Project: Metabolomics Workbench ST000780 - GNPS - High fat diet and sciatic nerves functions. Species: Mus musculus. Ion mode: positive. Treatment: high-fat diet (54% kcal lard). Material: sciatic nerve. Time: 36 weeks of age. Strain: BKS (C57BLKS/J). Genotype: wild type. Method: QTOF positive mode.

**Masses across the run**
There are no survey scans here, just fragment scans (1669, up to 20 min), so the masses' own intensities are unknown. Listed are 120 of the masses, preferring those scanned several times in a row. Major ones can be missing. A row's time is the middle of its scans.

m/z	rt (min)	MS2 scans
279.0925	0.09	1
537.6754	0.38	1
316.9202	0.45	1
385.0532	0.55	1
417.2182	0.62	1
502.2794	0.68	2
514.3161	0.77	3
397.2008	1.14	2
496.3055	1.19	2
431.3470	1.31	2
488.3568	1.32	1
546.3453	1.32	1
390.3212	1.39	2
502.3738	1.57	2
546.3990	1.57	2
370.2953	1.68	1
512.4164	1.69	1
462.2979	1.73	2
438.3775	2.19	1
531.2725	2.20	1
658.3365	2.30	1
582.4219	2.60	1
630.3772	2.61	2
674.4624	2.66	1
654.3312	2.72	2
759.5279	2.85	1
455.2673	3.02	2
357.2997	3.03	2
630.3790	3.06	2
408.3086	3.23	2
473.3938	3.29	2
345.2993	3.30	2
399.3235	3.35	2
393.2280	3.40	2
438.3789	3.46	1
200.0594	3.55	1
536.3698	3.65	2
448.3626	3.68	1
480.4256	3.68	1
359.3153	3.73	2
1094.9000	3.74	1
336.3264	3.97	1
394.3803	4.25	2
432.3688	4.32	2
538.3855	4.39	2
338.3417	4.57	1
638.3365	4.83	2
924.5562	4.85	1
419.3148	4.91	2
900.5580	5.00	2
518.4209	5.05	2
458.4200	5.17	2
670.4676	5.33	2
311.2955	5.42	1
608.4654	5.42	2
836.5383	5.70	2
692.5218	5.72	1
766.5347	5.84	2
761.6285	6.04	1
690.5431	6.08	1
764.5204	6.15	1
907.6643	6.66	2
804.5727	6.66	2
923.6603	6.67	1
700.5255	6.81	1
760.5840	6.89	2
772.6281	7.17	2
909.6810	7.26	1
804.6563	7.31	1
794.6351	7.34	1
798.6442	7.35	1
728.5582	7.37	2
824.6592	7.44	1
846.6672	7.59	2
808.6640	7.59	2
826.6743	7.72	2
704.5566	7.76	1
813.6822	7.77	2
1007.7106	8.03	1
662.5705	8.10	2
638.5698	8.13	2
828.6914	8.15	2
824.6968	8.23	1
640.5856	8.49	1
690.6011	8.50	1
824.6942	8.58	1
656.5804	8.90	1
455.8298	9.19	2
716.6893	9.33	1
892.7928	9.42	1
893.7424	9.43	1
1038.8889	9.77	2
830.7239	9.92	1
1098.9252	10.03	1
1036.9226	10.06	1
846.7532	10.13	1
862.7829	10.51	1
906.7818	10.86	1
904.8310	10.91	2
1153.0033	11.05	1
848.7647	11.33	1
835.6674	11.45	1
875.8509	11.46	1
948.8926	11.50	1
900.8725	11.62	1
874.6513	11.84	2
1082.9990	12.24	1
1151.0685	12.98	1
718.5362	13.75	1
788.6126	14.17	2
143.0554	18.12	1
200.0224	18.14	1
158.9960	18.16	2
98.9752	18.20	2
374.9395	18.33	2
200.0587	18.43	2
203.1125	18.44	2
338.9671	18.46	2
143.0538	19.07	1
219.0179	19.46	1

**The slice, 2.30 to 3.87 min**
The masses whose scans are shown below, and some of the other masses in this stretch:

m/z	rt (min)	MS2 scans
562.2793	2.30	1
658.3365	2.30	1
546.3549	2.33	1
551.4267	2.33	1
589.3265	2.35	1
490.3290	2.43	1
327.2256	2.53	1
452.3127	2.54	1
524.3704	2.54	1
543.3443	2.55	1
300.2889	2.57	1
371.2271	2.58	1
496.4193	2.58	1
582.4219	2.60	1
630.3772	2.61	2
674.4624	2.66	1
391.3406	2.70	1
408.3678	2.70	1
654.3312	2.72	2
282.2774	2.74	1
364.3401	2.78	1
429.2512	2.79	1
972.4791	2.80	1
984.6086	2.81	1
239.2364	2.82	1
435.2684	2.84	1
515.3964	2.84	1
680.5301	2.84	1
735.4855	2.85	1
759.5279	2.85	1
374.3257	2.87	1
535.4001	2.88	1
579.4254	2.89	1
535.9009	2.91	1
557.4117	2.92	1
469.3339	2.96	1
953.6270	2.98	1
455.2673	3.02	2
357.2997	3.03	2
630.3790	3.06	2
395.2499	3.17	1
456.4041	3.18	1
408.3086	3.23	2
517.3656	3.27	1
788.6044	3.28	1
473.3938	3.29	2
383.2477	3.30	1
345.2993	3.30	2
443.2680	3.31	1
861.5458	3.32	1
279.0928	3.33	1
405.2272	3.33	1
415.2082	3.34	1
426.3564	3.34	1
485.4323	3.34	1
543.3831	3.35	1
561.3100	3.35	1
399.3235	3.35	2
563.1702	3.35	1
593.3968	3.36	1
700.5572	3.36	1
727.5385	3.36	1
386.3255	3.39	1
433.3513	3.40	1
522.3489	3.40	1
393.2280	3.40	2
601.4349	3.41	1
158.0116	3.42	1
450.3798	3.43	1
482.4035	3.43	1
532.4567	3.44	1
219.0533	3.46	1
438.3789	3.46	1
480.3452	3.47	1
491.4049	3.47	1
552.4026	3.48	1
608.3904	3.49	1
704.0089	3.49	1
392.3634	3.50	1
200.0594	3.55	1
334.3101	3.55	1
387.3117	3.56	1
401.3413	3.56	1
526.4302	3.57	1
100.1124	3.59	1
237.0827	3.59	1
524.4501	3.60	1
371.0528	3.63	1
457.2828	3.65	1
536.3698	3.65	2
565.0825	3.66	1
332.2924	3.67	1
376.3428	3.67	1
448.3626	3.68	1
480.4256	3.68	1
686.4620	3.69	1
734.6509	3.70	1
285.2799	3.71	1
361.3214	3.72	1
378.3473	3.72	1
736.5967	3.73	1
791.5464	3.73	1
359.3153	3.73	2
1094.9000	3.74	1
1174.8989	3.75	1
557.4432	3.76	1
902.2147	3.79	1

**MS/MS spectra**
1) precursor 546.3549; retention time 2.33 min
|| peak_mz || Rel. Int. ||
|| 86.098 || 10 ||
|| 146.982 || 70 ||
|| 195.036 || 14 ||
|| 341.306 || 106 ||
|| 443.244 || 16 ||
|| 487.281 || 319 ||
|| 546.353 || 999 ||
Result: Likely the lipid LPC 18:0 (C26H54NO7P, [M+Na]+). Confidence 0.74.
Peaks: 146.982: C2H5NaO4P+ | 341.306: C21H41O3+ | 487.281: C23H45NaO7P+ (C3H9N lost) | 546.353: precursor

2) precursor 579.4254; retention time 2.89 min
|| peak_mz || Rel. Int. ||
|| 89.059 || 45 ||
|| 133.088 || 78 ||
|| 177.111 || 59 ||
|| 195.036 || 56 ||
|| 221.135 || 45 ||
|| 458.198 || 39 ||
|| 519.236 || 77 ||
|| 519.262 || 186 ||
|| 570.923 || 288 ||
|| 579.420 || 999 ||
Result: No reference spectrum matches. Formula: undetermined. Small ions: 89.059 C4H9O2+. Often a marker: 89.059 (polyethylene glycol unit); isomers are possible.

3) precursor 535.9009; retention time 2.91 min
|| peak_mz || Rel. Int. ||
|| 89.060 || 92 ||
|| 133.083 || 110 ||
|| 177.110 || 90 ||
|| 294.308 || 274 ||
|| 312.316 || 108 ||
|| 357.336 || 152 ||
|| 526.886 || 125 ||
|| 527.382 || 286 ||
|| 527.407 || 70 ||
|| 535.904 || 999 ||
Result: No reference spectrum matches. Formula: undetermined. Small ions: 89.060 C4H9O2+. Often a marker: 89.060 (polyethylene glycol unit); isomers are possible.

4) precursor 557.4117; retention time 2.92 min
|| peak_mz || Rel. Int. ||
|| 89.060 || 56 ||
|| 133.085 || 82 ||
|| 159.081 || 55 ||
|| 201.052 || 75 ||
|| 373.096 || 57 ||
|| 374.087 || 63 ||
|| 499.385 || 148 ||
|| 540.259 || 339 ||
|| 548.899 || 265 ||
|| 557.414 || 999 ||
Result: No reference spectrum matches. Formula: undetermined. Small ions: 89.060 C4H9O2+. Often a marker: 89.060 (polyethylene glycol unit); isomers are possible.

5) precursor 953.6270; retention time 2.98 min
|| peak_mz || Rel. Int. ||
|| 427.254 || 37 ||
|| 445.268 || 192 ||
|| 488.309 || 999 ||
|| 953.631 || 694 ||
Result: Tentative composition C46H96N2NaO12P2+. Another ion of the same compound would help confirm this. Confidence 0.52.

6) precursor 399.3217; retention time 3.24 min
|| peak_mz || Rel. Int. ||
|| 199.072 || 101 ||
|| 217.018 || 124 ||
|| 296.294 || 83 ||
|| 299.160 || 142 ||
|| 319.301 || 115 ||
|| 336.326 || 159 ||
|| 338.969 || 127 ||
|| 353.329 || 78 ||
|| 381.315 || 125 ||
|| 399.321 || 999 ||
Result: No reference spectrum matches. Formula: undetermined.

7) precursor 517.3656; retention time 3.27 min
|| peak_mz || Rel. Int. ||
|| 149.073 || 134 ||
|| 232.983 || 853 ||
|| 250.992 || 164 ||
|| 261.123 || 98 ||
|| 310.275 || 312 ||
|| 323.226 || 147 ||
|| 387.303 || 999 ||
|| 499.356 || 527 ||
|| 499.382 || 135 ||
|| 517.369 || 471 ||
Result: Ion C27H53N2O5S+, likely [M+H]+ of C27H52N2O5S; structure open. Confidence 0.97.
Candidates for C27H52N2O5S [M+H]+, with the chance of each: CCCCCCCCCCCCCCCC(=O)SCCNC(=O)CCNC(=O)C(O)C(C)(C)CO (in silico) (0.15) | none of these (0.85)
Peaks: 310.275: C19H36NO2+ | 323.226: C16H35O4S+ | 499.356: C27H51N2O4S+ (H2O lost) | 517.369: precursor

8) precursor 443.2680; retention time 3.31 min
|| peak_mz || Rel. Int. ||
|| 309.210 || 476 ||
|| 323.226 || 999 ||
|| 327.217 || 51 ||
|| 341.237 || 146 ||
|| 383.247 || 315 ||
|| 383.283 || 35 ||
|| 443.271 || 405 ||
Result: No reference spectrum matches. Formula candidates: C21H39N4O4S+, score 0.08. Precursor loses C2H4O2 to 383.247.

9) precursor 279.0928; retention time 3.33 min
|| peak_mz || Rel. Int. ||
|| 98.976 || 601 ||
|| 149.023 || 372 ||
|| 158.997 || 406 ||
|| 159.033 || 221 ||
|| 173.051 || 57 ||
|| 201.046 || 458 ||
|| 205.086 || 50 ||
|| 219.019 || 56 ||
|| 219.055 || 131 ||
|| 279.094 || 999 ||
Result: Composition C18H16OP+; not identified further. Some main peaks are unassigned, so the spectrum may be mixed.

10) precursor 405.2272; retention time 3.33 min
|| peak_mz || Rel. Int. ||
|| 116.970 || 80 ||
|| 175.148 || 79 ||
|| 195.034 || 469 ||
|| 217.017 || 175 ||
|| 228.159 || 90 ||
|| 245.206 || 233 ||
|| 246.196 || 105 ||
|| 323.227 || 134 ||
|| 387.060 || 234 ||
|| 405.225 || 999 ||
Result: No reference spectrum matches. Formula: undetermined.

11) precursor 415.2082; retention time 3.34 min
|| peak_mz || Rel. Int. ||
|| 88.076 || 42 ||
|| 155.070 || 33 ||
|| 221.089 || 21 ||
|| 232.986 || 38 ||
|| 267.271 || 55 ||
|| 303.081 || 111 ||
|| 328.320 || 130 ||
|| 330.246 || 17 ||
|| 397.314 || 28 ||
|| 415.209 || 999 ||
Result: Tentative composition C22H32NaO6+.

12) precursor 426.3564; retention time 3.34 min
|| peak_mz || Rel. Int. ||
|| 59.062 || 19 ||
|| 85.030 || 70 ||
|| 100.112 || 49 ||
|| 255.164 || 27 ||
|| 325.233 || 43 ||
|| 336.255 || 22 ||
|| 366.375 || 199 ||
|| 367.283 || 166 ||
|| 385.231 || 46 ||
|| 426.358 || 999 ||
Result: Tentative composition C25H48NO4+. Confidence 0.79.
Peaks: 100.112: C6H14N+ | 367.283: C22H39O4+ (C3H9N lost) | 426.358: precursor

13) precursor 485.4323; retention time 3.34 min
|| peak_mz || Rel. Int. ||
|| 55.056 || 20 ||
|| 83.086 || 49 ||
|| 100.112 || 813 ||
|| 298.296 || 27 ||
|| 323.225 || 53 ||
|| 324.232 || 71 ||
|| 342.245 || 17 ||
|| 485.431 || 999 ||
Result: Tentative composition C28H57N2O4+. Confidence 0.59.
Peaks: 83.086: C6H11+ | 100.112: C6H14N+ | 485.431: precursor

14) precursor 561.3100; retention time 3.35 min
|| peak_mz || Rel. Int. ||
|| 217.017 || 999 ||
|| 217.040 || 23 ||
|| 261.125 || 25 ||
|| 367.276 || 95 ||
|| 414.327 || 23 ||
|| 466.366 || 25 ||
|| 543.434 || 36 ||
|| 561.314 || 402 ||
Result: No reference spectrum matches. Formula candidates: C28H51O7P2+, score 0.22.

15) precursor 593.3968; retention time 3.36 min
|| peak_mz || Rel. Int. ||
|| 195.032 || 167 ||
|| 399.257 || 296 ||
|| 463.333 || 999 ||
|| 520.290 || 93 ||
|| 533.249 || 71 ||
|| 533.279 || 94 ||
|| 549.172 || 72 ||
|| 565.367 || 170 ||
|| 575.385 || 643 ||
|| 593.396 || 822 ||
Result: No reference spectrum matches. Formula candidates: C36H53N2O5+, score 0.14. Precursor loses H2O to 575.385, C2H4 to 565.367.

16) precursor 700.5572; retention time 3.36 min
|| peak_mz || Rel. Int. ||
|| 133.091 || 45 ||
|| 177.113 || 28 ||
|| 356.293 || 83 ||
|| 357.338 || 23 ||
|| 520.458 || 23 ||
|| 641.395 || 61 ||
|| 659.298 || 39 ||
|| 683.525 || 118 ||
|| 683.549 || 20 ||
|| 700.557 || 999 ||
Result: Tentative composition C36H78NO11+.

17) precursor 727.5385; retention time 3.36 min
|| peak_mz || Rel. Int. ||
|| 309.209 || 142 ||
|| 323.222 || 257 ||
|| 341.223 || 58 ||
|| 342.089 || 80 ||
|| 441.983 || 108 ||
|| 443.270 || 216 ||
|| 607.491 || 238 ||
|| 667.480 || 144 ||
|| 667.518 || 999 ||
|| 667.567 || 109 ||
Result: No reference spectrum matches. Formula candidates: C38H81O8P2+, score 0.19. Precursor loses C2H4O2 to 667.518.

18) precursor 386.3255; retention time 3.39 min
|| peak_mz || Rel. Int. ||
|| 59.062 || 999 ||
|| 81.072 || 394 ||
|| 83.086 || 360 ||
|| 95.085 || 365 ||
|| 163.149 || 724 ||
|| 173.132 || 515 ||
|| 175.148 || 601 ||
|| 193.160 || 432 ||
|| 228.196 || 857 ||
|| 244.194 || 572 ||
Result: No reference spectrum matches. Formula: undetermined. Small ions: 173.132 C13H17+, 163.149 C12H19+, 95.085 C7H11+, 83.086 C6H11+.

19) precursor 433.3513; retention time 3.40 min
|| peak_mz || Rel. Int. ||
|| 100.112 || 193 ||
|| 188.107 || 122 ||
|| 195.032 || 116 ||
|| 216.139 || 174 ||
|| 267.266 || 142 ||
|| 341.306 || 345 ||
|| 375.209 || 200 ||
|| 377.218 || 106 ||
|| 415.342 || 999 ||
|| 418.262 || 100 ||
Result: Tentatively 3-(2,3-Dihydroxypropoxy)-2-hydroxypropyl stearate, CCCCCCCCCCCCCCCCCC(=O)OCC(O)COCC(O)CO or a related isomer (C24H48O6, [M+H]+). This scan alone may not settle the call. Confidence 0.58.
Peaks: 341.306: C21H41O3+ (C3H8O3 lost) | 415.342: C24H47O5+ (H2O lost)

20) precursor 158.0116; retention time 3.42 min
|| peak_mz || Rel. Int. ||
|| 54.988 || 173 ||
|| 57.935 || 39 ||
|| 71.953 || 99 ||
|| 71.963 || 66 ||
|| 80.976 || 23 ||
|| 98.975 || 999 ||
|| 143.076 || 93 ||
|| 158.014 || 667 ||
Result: Likely inorganic or metal-containing ion. Confidence 0.80.

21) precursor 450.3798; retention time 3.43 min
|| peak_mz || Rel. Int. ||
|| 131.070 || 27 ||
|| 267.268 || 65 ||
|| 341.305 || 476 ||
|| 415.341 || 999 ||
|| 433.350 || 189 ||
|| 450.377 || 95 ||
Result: Comes out with scan 19, and the two masses fit one molecule, C24H48O6, as [M+H]+ there and [M+NH4]+ here. Tentatively 3-(2,3-Dihydroxypropoxy)-2-hydroxypropyl stearate, CCCCCCCCCCCCCCCCCC(=O)OCC(O)COCC(O)CO or a related isomer (C24H48O6, [M+NH4]+). Confidence 0.65. Class: Glycerolipids.
Peaks: 341.305: C21H41O3+ | 415.341: C24H47O5+ (H2O + NH3 lost) | 433.350: C24H49O6+ (NH3 lost) | 450.377: precursor

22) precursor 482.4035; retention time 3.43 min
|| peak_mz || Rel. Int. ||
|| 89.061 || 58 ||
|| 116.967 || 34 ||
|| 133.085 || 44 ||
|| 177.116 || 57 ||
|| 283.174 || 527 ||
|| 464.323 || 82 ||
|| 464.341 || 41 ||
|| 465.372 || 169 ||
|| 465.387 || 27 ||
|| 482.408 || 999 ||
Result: Tentative composition C25H56NO7+. This spectrum alone may not be enough to confirm it. Confidence 0.77.
Candidates for C25H52O7 [M+NH4]+, with the chance of each: CCCCCCCCCCCCCOCCOCCOCCOCCOCCOCCO (0.18) | CCCCCCCCCCCC(C)OCCOCCOCCOCCOCCOCCO (in silico) (0.07) | none of these (0.75)
Peaks: 177.116: C11H15NO+• | 283.174: C12H27O7+ | 482.408: precursor

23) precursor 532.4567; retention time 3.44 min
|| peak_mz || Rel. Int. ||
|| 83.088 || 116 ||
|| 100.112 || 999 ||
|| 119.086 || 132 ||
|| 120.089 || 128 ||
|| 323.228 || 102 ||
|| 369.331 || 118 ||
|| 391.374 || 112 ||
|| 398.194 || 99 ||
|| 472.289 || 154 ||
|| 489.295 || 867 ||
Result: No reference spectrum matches. Formula: undetermined. Small ions: 119.086 C9H11+, 100.112 C6H14N+.

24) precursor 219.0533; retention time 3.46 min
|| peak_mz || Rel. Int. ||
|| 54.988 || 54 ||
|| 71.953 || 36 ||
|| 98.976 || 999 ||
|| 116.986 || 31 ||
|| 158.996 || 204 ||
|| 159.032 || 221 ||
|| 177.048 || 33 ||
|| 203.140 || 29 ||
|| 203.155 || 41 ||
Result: Likely metal adduct ion. Confidence 0.60.

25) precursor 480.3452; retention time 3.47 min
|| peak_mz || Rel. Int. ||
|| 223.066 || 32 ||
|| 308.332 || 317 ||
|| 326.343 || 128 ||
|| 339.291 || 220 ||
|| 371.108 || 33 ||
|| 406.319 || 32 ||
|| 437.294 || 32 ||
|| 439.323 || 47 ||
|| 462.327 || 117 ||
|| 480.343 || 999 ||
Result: Tentatively the lipid LPC O-16:1 (C24H50NO6P, [M+H]+). Confidence 0.65.
Peaks: 308.332: C21H42N+ | 326.343: C21H44NO+ | 339.291: C21H39O3+ | 480.343: precursor

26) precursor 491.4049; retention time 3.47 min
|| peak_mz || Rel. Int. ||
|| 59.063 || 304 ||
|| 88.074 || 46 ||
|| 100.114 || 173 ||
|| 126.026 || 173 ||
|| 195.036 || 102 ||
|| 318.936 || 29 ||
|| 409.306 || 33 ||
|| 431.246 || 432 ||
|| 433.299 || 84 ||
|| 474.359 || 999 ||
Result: Composition C26H55N2O6+; not identified further. Another ion of the same compound would help confirm this. Some main peaks are unassigned, so the spectrum may be mixed.

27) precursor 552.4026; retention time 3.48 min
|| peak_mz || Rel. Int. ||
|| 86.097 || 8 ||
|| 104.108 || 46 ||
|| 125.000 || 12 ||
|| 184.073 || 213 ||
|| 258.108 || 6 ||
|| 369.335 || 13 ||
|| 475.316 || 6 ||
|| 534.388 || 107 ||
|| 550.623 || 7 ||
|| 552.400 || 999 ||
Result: Lipid: LPC 20:0 (C28H58NO7P, [M+H]+).
Peaks: 104.108: C5H14NO+ | 125.000: C2H6O4P+ | 184.073: C5H15NO4P+ | 369.335: C23H45O3+ | 534.388: C28H57NO6P+ (H2O lost) | 552.400: precursor

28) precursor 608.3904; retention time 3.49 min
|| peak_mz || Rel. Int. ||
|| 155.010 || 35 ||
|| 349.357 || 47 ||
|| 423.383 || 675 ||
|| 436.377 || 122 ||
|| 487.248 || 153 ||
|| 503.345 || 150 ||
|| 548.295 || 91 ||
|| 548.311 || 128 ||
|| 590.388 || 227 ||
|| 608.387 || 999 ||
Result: Tentatively the lipid LPS 24:1 (C30H58NO9P, [M+H]+). Confidence 0.62.
Peaks: 155.010: C3H8O5P+ | 423.383: C27H51O3+ | 436.377: C27H50NO3+ | 548.311: C27H49O9P+• | 608.387: precursor

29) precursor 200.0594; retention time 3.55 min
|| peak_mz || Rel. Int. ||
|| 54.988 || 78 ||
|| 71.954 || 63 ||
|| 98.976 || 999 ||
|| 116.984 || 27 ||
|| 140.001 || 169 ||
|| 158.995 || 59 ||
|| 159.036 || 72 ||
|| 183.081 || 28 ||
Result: Reads as calcium adduct ion (CaC7H14NO3+). Confidence 0.58.

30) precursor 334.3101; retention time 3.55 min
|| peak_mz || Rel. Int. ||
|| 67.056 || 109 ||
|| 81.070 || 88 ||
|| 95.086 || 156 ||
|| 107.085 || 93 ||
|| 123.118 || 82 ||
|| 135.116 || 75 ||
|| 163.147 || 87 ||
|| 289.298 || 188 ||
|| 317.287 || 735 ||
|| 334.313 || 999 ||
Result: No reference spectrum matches. Formula: undetermined. Small ions: 95.086 C7H11+, 81.070 C6H9+.

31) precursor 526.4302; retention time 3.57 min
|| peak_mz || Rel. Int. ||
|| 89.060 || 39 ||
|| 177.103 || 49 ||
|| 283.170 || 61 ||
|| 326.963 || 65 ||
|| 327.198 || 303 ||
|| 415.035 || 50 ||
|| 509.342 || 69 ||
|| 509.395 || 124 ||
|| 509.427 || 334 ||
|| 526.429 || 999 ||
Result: Tentative composition C27H60NO8+. This spectrum alone may not be enough to confirm it.

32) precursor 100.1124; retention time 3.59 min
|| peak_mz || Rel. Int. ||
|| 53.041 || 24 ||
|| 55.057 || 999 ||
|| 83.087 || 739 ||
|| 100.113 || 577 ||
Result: Composition C6H14N+; not identified further.

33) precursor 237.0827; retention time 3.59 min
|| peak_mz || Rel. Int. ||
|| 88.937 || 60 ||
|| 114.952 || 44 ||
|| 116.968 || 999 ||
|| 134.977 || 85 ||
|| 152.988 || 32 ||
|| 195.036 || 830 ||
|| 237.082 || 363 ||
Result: Likely inorganic or metal-containing ion. Confidence 0.93.

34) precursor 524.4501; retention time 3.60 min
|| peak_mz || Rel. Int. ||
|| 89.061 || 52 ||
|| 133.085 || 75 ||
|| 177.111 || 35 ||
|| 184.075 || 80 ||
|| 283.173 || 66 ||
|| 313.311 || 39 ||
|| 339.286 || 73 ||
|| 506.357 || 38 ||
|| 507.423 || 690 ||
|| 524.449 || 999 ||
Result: Tentatively CCCCCCCCCCCCCCCCOCCOCCOCCOCCOCCOCCO or a related isomer (C28H58O7, [M+NH4]+). Confidence 0.54.
Peaks: 283.173: C12H27O7+ | 507.423: C28H59O7+ (NH3 lost) | 524.449: precursor

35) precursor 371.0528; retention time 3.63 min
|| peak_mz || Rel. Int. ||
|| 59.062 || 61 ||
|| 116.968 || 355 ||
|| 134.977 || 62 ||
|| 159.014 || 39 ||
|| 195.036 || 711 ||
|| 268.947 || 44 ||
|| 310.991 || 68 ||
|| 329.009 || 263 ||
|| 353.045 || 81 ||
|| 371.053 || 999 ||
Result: Likely metal adduct ion. Confidence 0.78.

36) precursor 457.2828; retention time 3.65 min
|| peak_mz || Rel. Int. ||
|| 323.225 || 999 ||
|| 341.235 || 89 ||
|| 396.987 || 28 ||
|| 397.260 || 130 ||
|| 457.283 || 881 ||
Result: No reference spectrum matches. Formula candidates: C21H47O6P2+, score 0.17. Precursor loses C2H4O2 to 397.260.

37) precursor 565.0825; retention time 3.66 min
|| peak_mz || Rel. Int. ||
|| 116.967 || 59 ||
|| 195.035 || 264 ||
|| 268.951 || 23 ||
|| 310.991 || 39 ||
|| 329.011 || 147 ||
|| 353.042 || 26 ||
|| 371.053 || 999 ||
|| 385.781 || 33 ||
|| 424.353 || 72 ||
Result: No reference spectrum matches. Formula candidates: C27H22N2O8PS+, score 0.09.

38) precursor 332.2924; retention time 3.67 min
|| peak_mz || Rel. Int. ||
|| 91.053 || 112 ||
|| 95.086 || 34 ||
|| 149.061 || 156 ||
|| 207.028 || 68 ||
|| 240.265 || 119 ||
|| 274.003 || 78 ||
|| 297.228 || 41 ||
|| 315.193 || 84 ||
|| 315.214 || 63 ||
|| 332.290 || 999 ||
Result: Composition C20H39NNaO+; not identified further. Another ion of the same compound would help confirm this.

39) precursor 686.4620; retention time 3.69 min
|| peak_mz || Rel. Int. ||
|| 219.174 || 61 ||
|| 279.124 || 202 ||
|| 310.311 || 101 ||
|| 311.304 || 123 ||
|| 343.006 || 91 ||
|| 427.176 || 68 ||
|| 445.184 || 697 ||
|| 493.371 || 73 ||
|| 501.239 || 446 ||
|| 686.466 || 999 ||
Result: Ion C40H64NO8+, likely [M+NH4]+ of C40H60O8; structure open. Confidence 0.72.
Candidates for C40H60O8 [M+NH4]+, with the chance of each: CC(C)(C)c1cc(CCC(=O)OCC2(COC(=O)CCc3cc(C(C)(C)C)c(O)c(C(C)(C)C)c3)COCOC2)cc(C(C)(C)C)c1O (in silico) (0.17) | none of these (0.83)
Peaks: 219.174: C15H23O+ | 279.124: C15H19O5+ | 310.311: C20H40NO+ | 445.184: C24H29O8+ | 686.466: precursor

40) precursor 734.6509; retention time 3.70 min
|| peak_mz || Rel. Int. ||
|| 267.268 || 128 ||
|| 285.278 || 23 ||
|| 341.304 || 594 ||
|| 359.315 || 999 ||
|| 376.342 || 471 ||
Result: Tentatively the lipid MG 18:0 (C21H42O4, [2M+NH4]+). Another ion of the same compound would help confirm this. Confidence 0.65.
Peaks: 267.268: C18H35O+ | 341.304: C21H41O3+ | 359.315: C21H43O4+ | 376.342: C21H46NO4+

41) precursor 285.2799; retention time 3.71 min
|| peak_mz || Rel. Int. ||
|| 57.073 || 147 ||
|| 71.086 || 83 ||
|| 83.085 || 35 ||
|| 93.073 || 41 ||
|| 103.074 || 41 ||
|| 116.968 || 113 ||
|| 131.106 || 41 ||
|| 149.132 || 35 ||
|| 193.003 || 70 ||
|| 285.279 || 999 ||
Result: Tentative composition C18H37O2+.

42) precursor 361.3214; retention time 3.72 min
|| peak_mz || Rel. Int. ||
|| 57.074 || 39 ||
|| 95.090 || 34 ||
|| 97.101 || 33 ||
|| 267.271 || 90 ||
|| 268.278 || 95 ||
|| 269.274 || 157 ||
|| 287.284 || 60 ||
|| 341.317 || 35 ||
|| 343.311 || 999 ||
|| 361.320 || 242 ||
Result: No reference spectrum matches. Formula candidates: C23H41N2O+, score 0.83; C21H46O2P+, score 0.09. If right, neutral C23H40N2O, [M+H]+. Precursor loses H2O to 343.311.

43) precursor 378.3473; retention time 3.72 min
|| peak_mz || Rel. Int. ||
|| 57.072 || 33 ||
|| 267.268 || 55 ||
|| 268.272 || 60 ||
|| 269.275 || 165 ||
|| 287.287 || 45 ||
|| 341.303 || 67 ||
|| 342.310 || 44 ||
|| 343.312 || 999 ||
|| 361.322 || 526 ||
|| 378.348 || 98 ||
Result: Tentative composition C21H46NO4+. The selected precursor is its M+2 isotope peak.

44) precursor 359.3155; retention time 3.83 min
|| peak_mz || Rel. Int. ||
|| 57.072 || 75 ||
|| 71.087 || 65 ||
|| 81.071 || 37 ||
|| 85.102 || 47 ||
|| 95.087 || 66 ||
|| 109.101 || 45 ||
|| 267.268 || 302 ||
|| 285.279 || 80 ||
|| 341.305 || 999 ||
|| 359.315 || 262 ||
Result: Comes out with scan 40, and together they fit one molecule, C21H42O4, as [2M+NH4]+ there and [M+H]+ here. Tentative: MG 18:0 (C21H42O4, [M+H]+).
Peaks: 85.102: C6H13+ | 95.087: C7H11+ | 109.101: C8H13+ | 267.268: C18H35O+ (C3H8O3 lost) | 285.279: C18H37O2+ (C3H6O2 lost) | 341.305: C21H41O3+ (H2O lost) | 359.315: precursor

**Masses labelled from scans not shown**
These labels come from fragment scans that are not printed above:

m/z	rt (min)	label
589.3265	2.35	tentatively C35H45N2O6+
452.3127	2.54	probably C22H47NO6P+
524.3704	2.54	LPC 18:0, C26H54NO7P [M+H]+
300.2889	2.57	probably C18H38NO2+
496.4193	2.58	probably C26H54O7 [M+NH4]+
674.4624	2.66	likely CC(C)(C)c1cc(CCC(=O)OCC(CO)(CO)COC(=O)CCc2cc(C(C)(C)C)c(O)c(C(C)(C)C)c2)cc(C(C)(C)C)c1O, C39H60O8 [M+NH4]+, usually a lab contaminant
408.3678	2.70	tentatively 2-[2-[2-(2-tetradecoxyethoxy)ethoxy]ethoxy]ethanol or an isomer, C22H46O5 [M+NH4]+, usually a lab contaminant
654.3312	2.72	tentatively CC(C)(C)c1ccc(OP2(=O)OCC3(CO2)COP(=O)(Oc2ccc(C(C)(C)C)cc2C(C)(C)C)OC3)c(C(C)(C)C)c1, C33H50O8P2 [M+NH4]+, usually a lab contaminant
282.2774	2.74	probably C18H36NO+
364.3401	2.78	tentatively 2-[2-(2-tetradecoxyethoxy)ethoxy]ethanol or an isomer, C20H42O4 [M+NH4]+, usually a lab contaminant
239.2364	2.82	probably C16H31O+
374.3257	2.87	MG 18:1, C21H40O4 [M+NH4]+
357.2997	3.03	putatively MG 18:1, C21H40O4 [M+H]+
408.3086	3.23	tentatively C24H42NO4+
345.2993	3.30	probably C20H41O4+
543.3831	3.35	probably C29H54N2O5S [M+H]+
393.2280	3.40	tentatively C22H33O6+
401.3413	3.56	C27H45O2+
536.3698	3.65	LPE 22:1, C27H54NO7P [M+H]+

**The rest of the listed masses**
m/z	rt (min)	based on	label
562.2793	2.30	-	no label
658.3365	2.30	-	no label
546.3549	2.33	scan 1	likely LPC 18:0, C26H54NO7P [M+Na]+
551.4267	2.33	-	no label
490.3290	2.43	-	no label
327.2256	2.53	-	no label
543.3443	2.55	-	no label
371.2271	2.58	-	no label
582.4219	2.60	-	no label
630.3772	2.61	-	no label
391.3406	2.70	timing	probably [M+H]+ of the molecule that gives 408.3678 (C22H46O5), usually a lab contaminant
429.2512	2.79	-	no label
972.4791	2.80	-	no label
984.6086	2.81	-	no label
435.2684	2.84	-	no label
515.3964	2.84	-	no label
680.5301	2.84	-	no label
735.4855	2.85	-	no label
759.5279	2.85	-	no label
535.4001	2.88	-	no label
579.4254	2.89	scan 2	no label
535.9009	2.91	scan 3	no label
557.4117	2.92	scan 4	no label
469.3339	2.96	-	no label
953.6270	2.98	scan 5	tentatively C46H96N2NaO12P2+
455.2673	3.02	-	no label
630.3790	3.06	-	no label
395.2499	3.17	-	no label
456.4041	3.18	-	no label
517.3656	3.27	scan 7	probably C27H52N2O5S [M+H]+
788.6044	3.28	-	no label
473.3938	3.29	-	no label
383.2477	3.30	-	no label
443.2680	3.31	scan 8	no label
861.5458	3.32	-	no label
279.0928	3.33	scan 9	probably C18H16OP+ (the spectrum may be mixed)
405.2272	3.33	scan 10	no label
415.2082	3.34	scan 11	tentatively C22H32NaO6+
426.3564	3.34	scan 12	tentatively C25H48NO4+
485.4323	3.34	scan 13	tentatively C28H57N2O4+
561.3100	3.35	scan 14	no label
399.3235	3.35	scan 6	no label
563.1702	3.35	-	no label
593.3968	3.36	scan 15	no label
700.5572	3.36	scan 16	tentatively C36H78NO11+
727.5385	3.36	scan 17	no label
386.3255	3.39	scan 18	no label
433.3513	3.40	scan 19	tentatively 3-(2,3-Dihydroxypropoxy)-2-hydroxypropyl stearate or an isomer, C24H48O6 [M+H]+, usually a lab contaminant
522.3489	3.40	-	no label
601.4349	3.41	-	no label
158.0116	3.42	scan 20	probably an inorganic or metal-containing ion
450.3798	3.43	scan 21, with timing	probably [M+NH4]+ of the molecule that gives 433.3513 (C24H48O6), usually a lab contaminant
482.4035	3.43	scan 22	tentatively C25H56NO7+
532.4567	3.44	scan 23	no label
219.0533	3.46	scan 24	probably a metal adduct ion
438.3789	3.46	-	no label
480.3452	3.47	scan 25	tentatively LPC O-16:1, C24H50NO6P [M+H]+
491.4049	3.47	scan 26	probably C26H55N2O6+ (the spectrum may be mixed)
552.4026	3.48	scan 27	LPC 20:0, C28H58NO7P [M+H]+
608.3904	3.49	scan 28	tentatively LPS 24:1, C30H58NO9P [M+H]+
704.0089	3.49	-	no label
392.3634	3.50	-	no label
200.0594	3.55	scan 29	probably a calcium adduct ion
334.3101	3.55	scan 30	no label
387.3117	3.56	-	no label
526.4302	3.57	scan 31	tentatively C27H60NO8+
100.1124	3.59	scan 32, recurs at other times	probably C6H14N+ (perhaps background, or a peak's tail)
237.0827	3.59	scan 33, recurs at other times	probably an inorganic or metal-containing ion (perhaps background, or a peak's tail)
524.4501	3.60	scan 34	tentatively CCCCCCCCCCCCCCCCOCCOCCOCCOCCOCCOCCO or an isomer, C28H58O7 [M+NH4]+, usually a lab contaminant
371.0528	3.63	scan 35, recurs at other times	probably a metal adduct ion (perhaps background, or a peak's tail)
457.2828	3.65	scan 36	no label
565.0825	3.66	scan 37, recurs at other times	no label (perhaps background, or a peak's tail)
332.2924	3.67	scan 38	probably C20H39NNaO+
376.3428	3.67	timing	probably [M+NH4]+ of the molecule that gives 359.3153 (tentatively MG 18:0 or an isomer)
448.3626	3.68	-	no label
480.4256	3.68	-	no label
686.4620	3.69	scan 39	probably C40H60O8 [M+NH4]+
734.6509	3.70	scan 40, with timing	probably [2M+NH4]+ of the molecule that gives 359.3153 (tentatively MG 18:0 or an isomer)
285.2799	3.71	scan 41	tentatively C18H37O2+
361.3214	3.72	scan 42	no label
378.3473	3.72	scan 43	perhaps an isotope peak of C21H46NO4+
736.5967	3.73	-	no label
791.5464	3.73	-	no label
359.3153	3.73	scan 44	tentatively MG 18:0 or an isomer, C21H42O4 [M+H]+
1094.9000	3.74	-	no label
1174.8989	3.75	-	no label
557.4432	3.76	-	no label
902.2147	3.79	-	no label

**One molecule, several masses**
- At 2.70 min, 2 masses probably come from one molecule, tentatively 2-[2-[2-(2-tetradecoxyethoxy)ethoxy]ethoxy]ethanol or an isomer (C22H46O5), usually a lab contaminant: 408.3678 [M+NH4]+ and 391.3406 [M+H]+.
- At 3.40 min, 2 masses probably come from one molecule, tentatively 3-(2,3-Dihydroxypropoxy)-2-hydroxypropyl stearate or an isomer (C24H48O6), usually a lab contaminant: 433.3513 [M+H]+ and 450.3798 [M+NH4]+.
- At 3.73 min, 3 masses probably come from one molecule, tentatively MG 18:0 or an isomer (C21H42O4): 359.3153 [M+H]+, 376.3428 [M+NH4]+ and 734.6509 [2M+NH4]+.